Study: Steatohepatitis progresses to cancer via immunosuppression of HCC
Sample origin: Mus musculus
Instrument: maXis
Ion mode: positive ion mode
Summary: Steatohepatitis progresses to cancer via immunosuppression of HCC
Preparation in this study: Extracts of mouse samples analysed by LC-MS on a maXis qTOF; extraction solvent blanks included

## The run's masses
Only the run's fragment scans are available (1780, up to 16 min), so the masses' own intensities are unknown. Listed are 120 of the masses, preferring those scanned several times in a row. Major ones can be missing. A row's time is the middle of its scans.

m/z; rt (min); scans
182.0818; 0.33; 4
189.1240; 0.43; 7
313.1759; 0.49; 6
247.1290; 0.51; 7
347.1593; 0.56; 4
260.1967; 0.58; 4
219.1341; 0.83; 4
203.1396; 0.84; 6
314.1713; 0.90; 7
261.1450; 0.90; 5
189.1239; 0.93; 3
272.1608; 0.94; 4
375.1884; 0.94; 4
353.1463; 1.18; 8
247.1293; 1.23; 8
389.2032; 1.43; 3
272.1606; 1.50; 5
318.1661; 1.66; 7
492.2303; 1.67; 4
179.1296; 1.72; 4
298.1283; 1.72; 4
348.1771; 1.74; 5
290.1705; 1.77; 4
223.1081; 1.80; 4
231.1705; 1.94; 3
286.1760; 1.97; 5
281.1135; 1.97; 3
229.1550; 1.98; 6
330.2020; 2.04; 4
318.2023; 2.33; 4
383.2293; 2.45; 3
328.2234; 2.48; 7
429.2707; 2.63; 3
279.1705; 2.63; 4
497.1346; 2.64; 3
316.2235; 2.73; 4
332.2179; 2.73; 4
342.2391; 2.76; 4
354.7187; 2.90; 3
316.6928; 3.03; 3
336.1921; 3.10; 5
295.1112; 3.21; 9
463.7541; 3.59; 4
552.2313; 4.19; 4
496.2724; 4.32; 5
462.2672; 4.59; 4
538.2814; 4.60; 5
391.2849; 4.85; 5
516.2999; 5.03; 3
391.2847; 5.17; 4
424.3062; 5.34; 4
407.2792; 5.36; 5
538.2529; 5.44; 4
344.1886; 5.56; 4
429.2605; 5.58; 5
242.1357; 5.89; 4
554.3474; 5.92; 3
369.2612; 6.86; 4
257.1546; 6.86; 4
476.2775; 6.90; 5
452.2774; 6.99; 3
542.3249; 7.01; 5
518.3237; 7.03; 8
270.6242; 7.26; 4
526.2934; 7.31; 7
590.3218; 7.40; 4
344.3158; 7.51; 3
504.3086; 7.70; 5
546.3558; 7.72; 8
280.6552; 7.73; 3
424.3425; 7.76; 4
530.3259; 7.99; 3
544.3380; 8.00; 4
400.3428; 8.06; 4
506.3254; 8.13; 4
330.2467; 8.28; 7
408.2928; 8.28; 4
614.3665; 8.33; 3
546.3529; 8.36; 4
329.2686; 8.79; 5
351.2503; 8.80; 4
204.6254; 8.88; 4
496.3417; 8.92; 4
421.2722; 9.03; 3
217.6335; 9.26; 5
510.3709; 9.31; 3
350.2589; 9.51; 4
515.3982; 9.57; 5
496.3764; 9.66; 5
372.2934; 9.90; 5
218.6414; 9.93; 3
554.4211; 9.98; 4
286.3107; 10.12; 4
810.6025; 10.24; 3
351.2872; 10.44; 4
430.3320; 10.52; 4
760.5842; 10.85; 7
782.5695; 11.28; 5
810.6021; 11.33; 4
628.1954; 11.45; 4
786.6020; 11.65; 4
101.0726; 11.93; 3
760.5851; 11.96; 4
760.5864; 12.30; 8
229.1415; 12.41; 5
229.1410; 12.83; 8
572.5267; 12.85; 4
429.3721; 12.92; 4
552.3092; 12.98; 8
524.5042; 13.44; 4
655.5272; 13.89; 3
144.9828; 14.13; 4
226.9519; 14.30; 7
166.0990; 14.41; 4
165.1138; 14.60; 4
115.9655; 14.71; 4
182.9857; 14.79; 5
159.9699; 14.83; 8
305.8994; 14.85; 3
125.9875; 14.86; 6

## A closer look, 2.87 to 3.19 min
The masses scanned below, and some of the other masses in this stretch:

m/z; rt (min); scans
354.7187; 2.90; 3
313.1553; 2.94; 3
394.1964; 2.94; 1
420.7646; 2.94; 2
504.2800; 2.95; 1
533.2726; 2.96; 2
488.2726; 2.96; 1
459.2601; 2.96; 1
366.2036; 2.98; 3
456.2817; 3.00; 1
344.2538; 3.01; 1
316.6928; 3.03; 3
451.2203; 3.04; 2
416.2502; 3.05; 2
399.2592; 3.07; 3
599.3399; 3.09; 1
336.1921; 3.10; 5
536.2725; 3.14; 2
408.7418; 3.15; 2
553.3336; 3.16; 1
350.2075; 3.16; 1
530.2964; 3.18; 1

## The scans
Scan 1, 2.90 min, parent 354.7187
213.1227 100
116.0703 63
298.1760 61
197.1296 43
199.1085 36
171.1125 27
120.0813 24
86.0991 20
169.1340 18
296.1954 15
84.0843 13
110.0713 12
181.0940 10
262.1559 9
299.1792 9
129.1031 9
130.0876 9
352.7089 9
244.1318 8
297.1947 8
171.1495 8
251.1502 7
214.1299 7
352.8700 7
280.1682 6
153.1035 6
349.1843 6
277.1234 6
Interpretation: Fragments with one fitting formula: 153.1035 C8H13N2O+, 129.1031 C6H13N2O+, 120.0813 C8H10N+, 116.0703 C5H10NO2+, 110.0713 C5H8N3+. Often a marker: 120.0813 (phenylalanine immonium); isomers are possible.

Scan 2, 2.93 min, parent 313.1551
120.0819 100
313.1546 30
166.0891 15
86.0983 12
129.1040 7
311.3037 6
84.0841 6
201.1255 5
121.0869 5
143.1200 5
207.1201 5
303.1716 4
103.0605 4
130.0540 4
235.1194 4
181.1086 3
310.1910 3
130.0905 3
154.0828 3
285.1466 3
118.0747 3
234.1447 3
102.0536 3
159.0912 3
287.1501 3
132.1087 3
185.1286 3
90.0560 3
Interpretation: Tentatively Phe-Phe, NC(Cc1ccccc1)C(=O)NC(Cc1ccccc1)C(=O)O or a related isomer (C18H20N2O3, [M+H]+). This scan alone may not settle the call.
Peaks: 313.1546 C18H21N2O3+ precursor | 120.0819 C8H10N+

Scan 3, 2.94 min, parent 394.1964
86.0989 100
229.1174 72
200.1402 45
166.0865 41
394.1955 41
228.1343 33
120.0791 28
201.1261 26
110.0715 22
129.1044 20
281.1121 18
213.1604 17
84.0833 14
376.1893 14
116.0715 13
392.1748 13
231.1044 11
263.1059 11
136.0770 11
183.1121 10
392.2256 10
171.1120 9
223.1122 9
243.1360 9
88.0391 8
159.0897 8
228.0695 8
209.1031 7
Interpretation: Ion formula probably C19H28N3O6+. This scan alone may not settle the call.
Chance of each structure for C19H27N3O6 [M+H]+: Leu-Asp-Phe, CC(C)CC(N)C(=O)NC(CC(=O)O)C(=O)NC(Cc1ccccc1)C(=O)O (0.09) | Asp-Leu-Phe, CC(C)CC(NC(=O)C(N)CC(=O)O)C(=O)NC(Cc1ccccc1)C(=O)O (0.08) | Phe-Asp-Leu, CC(C)CC(NC(=O)C(CC(=O)O)NC(=O)C(N)Cc1ccccc1)C(=O)O (0.04) | Asp-Phe-Leu, CC(C)CC(NC(=O)C(Cc1ccccc1)NC(=O)C(N)CC(=O)O)C(=O)O (0.03) | not listed (0.76)
Peaks: 394.1955 C19H28N3O6+ precursor | 376.1893 C19H26N3O5+ | 263.1059 C16H13N3O+• | 231.1044 C17H13N+• | 228.1343 C10H18N3O3+ | 223.1122 C16H15O+ | 213.1604 C11H21N2O2+ | 209.1031 C8H17O6+ | 201.1261 C12H15N3+• | 200.1402 C9H18N3O2+ | 166.0865 C9H12NO2+ | 136.0770 C8H10NO+ | 116.0715 C5H10NO2+ | 110.0715 C5H8N3+ | 88.0391 C3H6NO2+

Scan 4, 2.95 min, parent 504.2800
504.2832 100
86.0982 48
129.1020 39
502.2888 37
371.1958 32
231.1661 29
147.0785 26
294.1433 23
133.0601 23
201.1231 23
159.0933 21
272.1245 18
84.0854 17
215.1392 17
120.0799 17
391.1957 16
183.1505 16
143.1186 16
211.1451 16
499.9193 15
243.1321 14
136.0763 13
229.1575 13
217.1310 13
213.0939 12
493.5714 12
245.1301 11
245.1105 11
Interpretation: Fragments with one fitting formula: 143.1186 C7H15N2O+, 136.0763 C8H10NO+. Often a marker: 136.0763 (tyrosine immonium); isomers are possible.

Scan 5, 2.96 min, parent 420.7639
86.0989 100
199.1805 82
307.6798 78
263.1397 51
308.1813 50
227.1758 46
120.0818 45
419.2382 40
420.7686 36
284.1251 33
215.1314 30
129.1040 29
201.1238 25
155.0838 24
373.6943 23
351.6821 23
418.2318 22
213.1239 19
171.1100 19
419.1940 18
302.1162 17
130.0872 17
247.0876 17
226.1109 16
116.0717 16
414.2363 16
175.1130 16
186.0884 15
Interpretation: Fragments with one fitting formula: 130.0872 C6H12NO2+, 120.0818 C8H10N+, 116.0717 C5H10NO2+. Often a marker: 120.0818 (phenylalanine immonium); isomers are possible.

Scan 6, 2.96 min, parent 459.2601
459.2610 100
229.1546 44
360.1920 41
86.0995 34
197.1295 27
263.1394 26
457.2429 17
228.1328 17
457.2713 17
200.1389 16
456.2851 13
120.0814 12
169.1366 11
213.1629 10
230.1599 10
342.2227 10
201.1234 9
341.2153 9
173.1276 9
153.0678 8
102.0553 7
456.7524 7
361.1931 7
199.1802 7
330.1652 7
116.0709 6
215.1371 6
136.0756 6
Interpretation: Ion formula probably C24H35N4O5+. This scan alone may not settle the call.

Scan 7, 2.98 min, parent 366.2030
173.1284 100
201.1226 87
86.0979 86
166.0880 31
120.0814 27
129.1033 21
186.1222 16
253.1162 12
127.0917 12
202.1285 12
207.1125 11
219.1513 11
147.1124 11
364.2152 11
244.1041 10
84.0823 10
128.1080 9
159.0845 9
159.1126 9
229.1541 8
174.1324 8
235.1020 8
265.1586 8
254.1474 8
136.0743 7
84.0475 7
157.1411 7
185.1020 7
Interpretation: The ion is C18H28N3O5+. This scan alone may not settle the call.

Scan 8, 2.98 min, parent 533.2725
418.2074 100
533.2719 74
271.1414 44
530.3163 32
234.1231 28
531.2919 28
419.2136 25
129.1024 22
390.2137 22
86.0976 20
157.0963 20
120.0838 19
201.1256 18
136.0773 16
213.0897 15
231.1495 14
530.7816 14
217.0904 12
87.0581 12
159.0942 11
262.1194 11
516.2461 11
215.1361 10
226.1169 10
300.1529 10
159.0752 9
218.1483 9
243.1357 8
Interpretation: Ion formula probably C25H37N6O7+. This scan alone may not settle the call.

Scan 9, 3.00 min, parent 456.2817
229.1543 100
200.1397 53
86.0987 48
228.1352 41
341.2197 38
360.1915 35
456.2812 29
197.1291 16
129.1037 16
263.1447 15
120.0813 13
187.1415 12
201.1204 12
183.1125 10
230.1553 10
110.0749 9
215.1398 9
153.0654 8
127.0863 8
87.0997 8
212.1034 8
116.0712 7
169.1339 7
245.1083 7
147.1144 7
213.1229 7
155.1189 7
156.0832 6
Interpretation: Likely formula C21H37N5O6 ([M+H]+, ion C21H38N5O6+).
Peaks: 456.2812 C21H38N5O6+ precursor | 360.1915 C19H26N3O4+ | 341.2197 C16H29N4O4+ | 245.1083 C17H13N2+ | 228.1352 C10H18N3O3+ | 215.1398 C10H19N2O3+ | 212.1034 C9H14N3O3+ | 200.1397 C9H18N3O2+ | 197.1291 C10H17N2O2+ | 169.1339 C9H17N2O+ | 155.1189 C8H15N2O+ | 127.0863 C6H11N2O+ | 120.0813 C8H10N+ | 116.0712 C5H10NO2+

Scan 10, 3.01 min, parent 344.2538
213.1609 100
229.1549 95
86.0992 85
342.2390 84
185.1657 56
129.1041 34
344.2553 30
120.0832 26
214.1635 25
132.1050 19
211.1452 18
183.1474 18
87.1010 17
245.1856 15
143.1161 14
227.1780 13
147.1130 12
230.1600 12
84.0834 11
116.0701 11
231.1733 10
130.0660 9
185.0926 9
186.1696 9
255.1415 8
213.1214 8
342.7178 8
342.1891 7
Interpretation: The ion is C17H34N3O4+. This scan alone may not settle the call.

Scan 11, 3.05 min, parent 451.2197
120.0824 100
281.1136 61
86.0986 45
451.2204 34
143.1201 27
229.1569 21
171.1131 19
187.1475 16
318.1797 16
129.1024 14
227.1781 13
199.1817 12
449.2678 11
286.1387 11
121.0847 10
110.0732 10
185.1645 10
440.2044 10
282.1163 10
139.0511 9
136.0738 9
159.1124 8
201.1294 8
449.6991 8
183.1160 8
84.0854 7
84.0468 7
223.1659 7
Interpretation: Ion formula probably C21H31N4O7+. This scan alone may not settle the call.

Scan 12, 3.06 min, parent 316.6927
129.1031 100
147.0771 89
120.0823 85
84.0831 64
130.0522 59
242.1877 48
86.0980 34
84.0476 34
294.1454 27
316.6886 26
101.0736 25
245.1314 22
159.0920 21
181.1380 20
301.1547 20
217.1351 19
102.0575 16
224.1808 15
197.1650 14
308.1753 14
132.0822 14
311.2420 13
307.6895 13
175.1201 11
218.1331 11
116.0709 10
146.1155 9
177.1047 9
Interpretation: Fragments with one fitting formula: 116.0709 C5H10NO2+.

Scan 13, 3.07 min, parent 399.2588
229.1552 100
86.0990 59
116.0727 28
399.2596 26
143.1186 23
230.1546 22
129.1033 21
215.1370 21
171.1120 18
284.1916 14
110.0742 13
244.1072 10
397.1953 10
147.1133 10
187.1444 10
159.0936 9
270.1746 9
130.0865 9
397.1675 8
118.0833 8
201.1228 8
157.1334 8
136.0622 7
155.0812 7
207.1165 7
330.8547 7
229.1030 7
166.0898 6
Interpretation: Ion formula probably C19H35N4O5+. This scan alone may not settle the call.

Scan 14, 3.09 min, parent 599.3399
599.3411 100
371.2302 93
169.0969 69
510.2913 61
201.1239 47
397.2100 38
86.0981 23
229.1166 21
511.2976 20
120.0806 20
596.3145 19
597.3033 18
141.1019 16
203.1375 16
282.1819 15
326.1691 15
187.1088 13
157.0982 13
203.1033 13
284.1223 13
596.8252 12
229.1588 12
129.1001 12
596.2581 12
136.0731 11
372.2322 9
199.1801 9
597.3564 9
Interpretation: Likely formula C27H46N6O9 ([M+H]+, ion C27H47N6O9+). This scan alone may not settle the call.
Peaks: 599.3411 C27H47N6O9+ precursor | 397.2100 C18H29N4O6+ | 326.1691 C10H24N5O7+ | 282.1819 C14H24N3O3+ | 229.1588 C16H21O+ | 203.1033 C8H15N2O4+ | 201.1239 C9H17N2O3+ | 187.1088 C8H15N2O3+ | 169.0969 C8H13N2O2+ | 157.0982 C7H13N2O2+ | 141.1019 C7H13N2O+ | 120.0806 C8H10N+

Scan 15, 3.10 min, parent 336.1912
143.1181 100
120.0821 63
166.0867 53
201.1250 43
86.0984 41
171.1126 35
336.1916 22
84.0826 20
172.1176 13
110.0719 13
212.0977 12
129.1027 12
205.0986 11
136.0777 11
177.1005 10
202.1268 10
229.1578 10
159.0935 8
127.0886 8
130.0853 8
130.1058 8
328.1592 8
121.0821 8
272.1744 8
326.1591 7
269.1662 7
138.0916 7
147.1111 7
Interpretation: Ion formula probably C17H26N3O4+.
Chance of each structure for C17H25N3O4 [M+H]+: Gly-Leu-Phe, CC(C)CC(NC(=O)CN)C(=O)NC(Cc1ccccc1)C(=O)O (0.22) | Leu-Gly-Phe, CC(C)CC(N)C(=O)NCC(=O)NC(Cc1ccccc1)C(=O)O (0.12) | Ile-Gly-Phe, CCC(C)C(N)C(=O)NCC(=O)NC(Cc1ccccc1)C(=O)O (0.04) | Gly-Ile-Phe, CCC(C)C(NC(=O)CN)C(=O)NC(Cc1ccccc1)C(=O)O (0.03) | Val-Ala-Phe, CC(NC(=O)C(N)C(C)C)C(=O)NC(Cc1ccccc1)C(=O)O (0.03) | not listed (0.56)
Peaks: 336.1916 C17H26N3O4+ precursor | 205.0986 C11H13N2O2+ | 201.1250 C9H17N2O3+ | 171.1126 C8H15N2O2+ | 166.0867 C9H12NO2+ | 143.1181 C7H15N2O+ | 138.0916 C8H12NO+ | 129.1027 C6H13N2O+ | 120.0821 C8H10N+ | 110.0719 C5H8N3+

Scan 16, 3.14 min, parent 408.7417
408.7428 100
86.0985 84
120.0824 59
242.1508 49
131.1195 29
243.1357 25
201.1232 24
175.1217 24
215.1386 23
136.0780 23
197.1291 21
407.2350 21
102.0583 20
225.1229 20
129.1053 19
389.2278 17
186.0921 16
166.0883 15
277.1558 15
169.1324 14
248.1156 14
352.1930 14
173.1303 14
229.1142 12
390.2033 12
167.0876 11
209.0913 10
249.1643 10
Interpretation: No confident match or formula.

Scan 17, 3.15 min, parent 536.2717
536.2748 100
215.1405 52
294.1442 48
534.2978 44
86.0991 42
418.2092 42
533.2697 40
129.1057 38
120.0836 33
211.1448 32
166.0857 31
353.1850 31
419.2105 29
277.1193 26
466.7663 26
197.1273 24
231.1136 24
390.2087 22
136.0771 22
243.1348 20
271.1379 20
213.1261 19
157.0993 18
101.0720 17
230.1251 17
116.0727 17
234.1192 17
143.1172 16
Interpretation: Ion formula probably C25H38N5O8+.
Peaks: 536.2748 C25H38N5O8+ precursor | 419.2105 C24H27N4O3+ | 418.2092 C20H28N5O5+ | 277.1193 C14H17N2O4+ | 243.1348 C11H19N2O4+ | 231.1136 C13H15N2O2+ | 230.1251 C8H16N5O3+ | 215.1405 C10H19N2O3+ | 213.1261 C13H15N3+• | 211.1448 C11H19N2O2+ | 197.1273 C8H15N5O+• | 166.0857 C7H10N4O+• | 136.0771 C8H10NO+ | 101.0720 C4H9N2O+

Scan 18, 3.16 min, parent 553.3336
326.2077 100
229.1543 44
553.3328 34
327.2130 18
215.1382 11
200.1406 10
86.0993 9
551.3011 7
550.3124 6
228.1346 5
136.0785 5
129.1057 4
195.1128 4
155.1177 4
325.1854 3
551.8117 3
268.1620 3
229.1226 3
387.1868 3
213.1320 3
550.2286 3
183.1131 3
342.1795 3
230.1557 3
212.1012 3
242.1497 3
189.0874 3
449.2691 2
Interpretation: Likely formula C26H44N6O7 ([M+H]+, ion C26H45N6O7+).
Chance of each structure for C26H44N6O7 [M+H]+: CCC(C)C(NC(=O)C(N)CC(N)=O)C(=O)N1CCCC1C(=O)N1CCCC1C(=O)NC(CC(C)C)C(=O)O (0.47) | not listed (0.53)
Peaks: 553.3328 C26H45N6O7+ precursor | 326.2077 C16H28N3O4+ | 228.1346 C10H18N3O3+ | 200.1406 C9H18N3O2+ | 195.1128 C10H15N2O2+

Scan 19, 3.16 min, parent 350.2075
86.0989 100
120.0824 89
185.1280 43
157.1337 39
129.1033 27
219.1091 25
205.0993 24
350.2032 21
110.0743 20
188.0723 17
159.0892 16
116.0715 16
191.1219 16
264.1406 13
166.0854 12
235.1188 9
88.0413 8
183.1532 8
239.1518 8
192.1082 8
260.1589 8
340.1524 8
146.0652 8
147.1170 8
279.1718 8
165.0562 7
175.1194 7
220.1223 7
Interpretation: The ion is C18H28N3O4+. This scan alone may not settle the call.

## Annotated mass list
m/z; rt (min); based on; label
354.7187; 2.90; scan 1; unassigned
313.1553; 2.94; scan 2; tentatively Phe-Phe or an isomer, C18H20N2O3 [M+H]+
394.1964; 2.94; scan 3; tentatively C19H28N3O6+
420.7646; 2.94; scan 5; unassigned
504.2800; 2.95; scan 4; unassigned
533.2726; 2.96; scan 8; tentatively C25H37N6O7+
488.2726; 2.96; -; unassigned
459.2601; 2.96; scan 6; tentatively C24H35N4O5+
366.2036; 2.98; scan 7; probably C18H28N3O5+
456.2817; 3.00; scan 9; probably C21H37N5O6 [M+H]+
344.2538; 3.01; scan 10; probably C17H34N3O4+
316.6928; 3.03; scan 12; unassigned
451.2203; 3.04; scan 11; tentatively C21H31N4O7+
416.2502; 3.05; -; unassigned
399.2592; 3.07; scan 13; tentatively C19H35N4O5+
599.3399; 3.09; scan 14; probably C27H46N6O9 [M+H]+
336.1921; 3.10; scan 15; tentatively C17H26N3O4+
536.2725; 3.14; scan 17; tentatively C25H38N5O8+
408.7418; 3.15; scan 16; unassigned
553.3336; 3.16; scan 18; probably C26H44N6O7 [M+H]+
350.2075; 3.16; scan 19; probably C18H28N3O4+
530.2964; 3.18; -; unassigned